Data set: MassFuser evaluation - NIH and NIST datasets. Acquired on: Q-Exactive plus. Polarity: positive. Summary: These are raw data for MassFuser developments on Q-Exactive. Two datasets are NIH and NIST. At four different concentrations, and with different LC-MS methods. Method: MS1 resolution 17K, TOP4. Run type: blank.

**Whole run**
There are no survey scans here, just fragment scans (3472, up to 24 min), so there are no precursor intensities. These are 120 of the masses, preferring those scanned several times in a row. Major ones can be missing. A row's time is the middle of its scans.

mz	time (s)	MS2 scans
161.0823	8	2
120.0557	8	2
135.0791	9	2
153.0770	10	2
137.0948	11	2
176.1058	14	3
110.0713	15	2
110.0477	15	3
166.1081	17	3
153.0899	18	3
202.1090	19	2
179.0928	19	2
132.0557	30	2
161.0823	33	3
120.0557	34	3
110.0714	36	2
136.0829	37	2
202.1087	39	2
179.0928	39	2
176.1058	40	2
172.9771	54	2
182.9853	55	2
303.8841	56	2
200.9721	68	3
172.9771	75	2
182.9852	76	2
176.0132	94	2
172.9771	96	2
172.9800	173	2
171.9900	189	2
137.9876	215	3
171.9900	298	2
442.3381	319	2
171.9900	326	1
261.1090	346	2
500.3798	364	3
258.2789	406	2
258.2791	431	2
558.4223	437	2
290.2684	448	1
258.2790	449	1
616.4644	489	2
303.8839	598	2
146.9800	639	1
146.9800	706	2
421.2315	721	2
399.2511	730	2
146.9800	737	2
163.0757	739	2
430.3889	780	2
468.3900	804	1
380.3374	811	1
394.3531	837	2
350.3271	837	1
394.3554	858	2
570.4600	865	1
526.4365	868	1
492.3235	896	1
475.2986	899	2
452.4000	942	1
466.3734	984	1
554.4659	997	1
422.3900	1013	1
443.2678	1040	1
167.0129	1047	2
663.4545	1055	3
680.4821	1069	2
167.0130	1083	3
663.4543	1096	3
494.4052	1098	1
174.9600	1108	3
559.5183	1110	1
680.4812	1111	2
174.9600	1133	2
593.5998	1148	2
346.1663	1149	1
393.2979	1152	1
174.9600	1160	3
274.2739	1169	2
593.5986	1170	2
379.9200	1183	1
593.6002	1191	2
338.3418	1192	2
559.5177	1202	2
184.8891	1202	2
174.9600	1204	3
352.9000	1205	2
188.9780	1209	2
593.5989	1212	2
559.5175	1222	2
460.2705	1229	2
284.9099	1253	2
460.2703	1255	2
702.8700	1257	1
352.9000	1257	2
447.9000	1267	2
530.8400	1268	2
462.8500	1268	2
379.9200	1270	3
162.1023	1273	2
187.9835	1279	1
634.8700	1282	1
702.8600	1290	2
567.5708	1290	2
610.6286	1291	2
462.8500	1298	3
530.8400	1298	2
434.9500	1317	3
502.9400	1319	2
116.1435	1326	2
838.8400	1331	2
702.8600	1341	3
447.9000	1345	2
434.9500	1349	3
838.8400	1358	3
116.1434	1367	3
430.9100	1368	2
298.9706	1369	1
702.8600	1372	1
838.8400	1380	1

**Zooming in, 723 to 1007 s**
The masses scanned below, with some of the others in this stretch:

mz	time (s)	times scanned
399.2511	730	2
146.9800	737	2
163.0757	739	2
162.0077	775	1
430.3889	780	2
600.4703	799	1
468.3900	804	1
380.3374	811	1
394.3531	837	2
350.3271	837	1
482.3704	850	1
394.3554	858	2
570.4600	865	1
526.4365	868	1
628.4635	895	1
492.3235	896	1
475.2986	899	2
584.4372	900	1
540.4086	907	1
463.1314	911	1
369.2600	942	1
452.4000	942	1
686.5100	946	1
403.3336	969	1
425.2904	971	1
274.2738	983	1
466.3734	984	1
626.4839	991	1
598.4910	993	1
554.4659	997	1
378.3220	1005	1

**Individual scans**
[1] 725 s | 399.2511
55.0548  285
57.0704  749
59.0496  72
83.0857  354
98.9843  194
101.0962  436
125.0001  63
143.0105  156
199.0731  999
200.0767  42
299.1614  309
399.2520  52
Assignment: Ion formula C18H40O7P+; adduct and structure open. Likely class: Organic phosphoric acids and derivatives.
Assigned peaks:
55.0548 = C4H7+
57.0704 = C4H9+
59.0496 = C3H7O+
83.0857 = C6H11+
98.9843 = H4O4P+
101.0962 = C6H13O+
125.0001 = C2H6O4P+
143.0105 = C2H8O5P+
199.0731 = C6H16O5P+
299.1614 = C12H28O6P+
399.2520 = C18H40O7P+ precursor

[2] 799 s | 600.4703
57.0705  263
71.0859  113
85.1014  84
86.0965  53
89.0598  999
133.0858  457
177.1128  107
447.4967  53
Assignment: Ion formula C30H66NO10+; adduct and structure open.
Assigned peaks:
57.0705 = C4H9+
71.0859 = C5H11+
85.1014 = C6H13+
89.0598 = C4H9O2+
133.0858 = C6H13O3+
177.1128 = C8H17O4+

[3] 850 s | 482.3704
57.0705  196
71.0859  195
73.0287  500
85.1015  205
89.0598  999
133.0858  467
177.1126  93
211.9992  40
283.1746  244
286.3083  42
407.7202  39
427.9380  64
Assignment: Ion C24H52NO8+, likely [M+NH4]+ of C24H48O8; structure open. Likely class: Carboxylic acids and derivatives.
Assigned peaks:
57.0705 = C4H9+
71.0859 = C5H11+
73.0287 = C3H5O2+
85.1015 = C6H13+
89.0598 = C4H9O2+
133.0858 = C6H13O3+
177.1126 = C8H17O4+
283.1746 = C12H27O7+
286.3083 = C18H40NO+
Ranked candidates for C24H48O8 [M+NH4]+:
CCCCCCCCCCCOCCOCCOCCOCCOCCOCCOC=O (in silico) (0.06)
CCCCCCCCCCCC(=O)OCCOCCOCCOCCOCCOCCO (0.04)
none of these (0.90)

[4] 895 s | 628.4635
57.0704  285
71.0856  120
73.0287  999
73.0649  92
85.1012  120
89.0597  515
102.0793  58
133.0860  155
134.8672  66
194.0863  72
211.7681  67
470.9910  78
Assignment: Ion C31H66NO11+, likely [M+NH4]+ of C31H62O11; structure open.
Assigned peaks:
57.0704 = C4H9+
71.0856 = C5H11+
73.0287 = C3H5O2+
73.0649 = C4H9O+
85.1012 = C6H13+
89.0597 = C4H9O2+
133.0860 = C6H13O3+

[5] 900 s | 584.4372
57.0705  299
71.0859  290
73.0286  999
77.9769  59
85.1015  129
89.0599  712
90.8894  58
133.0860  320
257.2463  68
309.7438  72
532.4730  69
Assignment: Ion C29H62NO10+, likely [M+NH4]+ of C29H58O10; structure open. Likely class: Carboxylic acids and derivatives.
Assigned peaks:
57.0705 = C4H9+
71.0859 = C5H11+
73.0286 = C3H5O2+
85.1015 = C6H13+
89.0599 = C4H9O2+
133.0860 = C6H13O3+
257.2463 = C16H33O2+
Ranked candidates for C29H58O10 [M+NH4]+:
CCCCCCCCCCCC1OCC(COCCOCCOCCOCCOCCOCCOCCO)O1 (0.07)
CCCCCCCCCCCCOCCOCCOCCOCCOCCOCCOCCOCCOC=O (in silico) (0.06)
CCCCCCCCCCOCCOCCOCCOCCOCCOCCOCCOCCC(=O)OCC (0.04)
none of these (0.83)

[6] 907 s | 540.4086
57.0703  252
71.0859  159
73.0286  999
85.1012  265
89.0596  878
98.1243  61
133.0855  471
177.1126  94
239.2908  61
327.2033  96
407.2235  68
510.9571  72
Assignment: Ion C27H58NO9+, likely [M+NH4]+ of C27H54O9; structure open. Likely class: Carboxylic acids and derivatives.
Assigned peaks:
57.0703 = C4H9+
71.0859 = C5H11+
73.0286 = C3H5O2+
85.1012 = C6H13+
89.0596 = C4H9O2+
133.0855 = C6H13O3+
177.1126 = C8H17O4+
327.2033 = C14H31O8+
Ranked candidates for C27H54O9 [M+NH4]+:
CCCCCCCCCCCCOCCOCCOCCOCCOCCOCCOCCOC=O (in silico) (0.18)
none of these (0.82)

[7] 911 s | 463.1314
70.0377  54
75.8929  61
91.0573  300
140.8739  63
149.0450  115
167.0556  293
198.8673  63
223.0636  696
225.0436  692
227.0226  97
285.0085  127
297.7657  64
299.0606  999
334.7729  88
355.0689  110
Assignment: Reads as siloxane background ion.

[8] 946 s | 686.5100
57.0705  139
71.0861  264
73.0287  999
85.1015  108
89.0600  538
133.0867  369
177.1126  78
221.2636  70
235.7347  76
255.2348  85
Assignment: Ion C34H72NO12+, likely [M+NH4]+ of C34H68O12; structure open. Likely class: Carboxylic acids and derivatives.
Assigned peaks:
57.0705 = C4H9+
71.0861 = C5H11+
73.0287 = C3H5O2+
85.1015 = C6H13+
89.0600 = C4H9O2+
133.0867 = C6H13O3+
177.1126 = C8H17O4+
Ranked candidates for C34H68O12 [M+NH4]+:
CCCCCCCCCCCCCOCCOCCOCCOCCOCCOCCOCCOCCOCCOCCC(=O)O (0.17)
CCCCCCCCCCCCCOCCOCCOCCOCCOCCOCCOCCOCCOCCOCCOC=O (in silico) (0.12)
none of these (0.71)

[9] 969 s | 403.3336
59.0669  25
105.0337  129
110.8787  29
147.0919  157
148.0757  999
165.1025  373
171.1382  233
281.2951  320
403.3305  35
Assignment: Ion C25H43N2O2+, likely [M+H]+ of C25H42N2O2; structure open.
Assigned peaks:
105.0337 = C7H5O+
147.0919 = C9H11N2+
148.0757 = C9H10NO+
165.1025 = C9H13N2O+
171.1382 = C10H19O2+
281.2951 = C18H37N2+
403.3305 = C25H43N2O2+ precursor

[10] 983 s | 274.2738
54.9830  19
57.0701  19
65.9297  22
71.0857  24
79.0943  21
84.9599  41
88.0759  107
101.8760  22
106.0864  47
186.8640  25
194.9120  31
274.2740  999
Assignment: Ion formula C16H36NO2+; adduct and structure open.
Assigned peaks:
57.0701 = C4H9+
71.0857 = C5H11+
88.0759 = C4H10NO+
106.0864 = C4H12NO2+
274.2740 = C16H36NO2+ precursor

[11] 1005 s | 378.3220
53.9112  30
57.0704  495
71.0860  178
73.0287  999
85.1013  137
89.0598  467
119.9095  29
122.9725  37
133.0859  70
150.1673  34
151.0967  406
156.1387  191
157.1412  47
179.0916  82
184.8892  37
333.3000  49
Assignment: Ion C20H44NO5+, likely [M+NH4]+ of C20H40O5; structure open.
Assigned peaks:
57.0704 = C4H9+
71.0860 = C5H11+
73.0287 = C3H5O2+
85.1013 = C6H13+
151.0967 = C6H15O4+
156.1387 = C9H18NO+
179.0916 = C7H15O5+
333.3000 = C19H41O4+
Ranked candidates for C20H40O5 [M+NH4]+:
CCCCCCCCCCCCCOCCOCCOCCOC=O (in silico) (0.17)
none of these (0.83)

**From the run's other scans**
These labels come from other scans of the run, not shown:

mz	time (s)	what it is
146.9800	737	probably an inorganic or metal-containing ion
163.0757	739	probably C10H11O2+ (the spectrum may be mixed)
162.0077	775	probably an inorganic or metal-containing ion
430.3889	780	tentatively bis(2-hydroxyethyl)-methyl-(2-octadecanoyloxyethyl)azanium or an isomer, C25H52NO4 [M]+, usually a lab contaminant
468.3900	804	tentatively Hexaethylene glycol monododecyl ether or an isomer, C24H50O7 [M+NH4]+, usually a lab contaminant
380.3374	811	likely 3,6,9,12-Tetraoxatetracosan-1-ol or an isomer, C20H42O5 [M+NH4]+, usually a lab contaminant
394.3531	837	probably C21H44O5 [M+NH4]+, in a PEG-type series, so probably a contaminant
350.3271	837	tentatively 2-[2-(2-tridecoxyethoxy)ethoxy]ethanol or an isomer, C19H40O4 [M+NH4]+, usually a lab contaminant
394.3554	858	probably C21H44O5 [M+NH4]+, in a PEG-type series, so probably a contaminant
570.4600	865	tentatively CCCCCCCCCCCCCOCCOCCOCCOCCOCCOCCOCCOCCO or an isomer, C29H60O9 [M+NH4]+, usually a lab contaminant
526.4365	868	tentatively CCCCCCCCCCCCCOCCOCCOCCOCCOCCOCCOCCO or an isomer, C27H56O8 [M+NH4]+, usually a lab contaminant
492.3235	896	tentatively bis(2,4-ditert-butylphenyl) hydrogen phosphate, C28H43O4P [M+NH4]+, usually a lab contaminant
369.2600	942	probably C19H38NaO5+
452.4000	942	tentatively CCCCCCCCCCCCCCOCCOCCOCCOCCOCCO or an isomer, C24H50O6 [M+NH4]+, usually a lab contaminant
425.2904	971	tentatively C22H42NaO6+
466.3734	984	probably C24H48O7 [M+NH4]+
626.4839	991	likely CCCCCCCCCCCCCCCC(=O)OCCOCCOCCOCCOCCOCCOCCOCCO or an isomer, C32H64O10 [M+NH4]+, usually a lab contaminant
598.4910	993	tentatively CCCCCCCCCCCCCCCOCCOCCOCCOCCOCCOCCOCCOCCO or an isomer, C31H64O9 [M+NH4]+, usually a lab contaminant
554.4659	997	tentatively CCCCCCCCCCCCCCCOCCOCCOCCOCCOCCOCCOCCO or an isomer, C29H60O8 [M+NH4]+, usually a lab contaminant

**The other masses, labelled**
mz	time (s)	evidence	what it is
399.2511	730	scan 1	C18H40O7P+
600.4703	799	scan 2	C30H66NO10+
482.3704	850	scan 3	probably C24H48O8 [M+NH4]+
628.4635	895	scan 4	probably C31H62O11 [M+NH4]+
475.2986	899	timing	probably [M+H]+ of the molecule that gives 492.3235 (C28H43O4P), usually a lab contaminant
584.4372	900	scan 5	probably C29H58O10 [M+NH4]+
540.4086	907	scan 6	probably C27H54O9 [M+NH4]+
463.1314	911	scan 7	probably a siloxane background ion
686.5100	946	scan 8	probably C34H68O12 [M+NH4]+
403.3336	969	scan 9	probably C25H42N2O2 [M+H]+
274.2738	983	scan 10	C16H36NO2+
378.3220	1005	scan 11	probably C20H40O5 [M+NH4]+

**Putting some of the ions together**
- At 896 s, 2 masses probably come from one molecule, tentatively bis(2,4-ditert-butylphenyl) hydrogen phosphate (C28H43O4P), usually a lab contaminant: 492.3235 [M+NH4]+ and 475.2986 [M+H]+.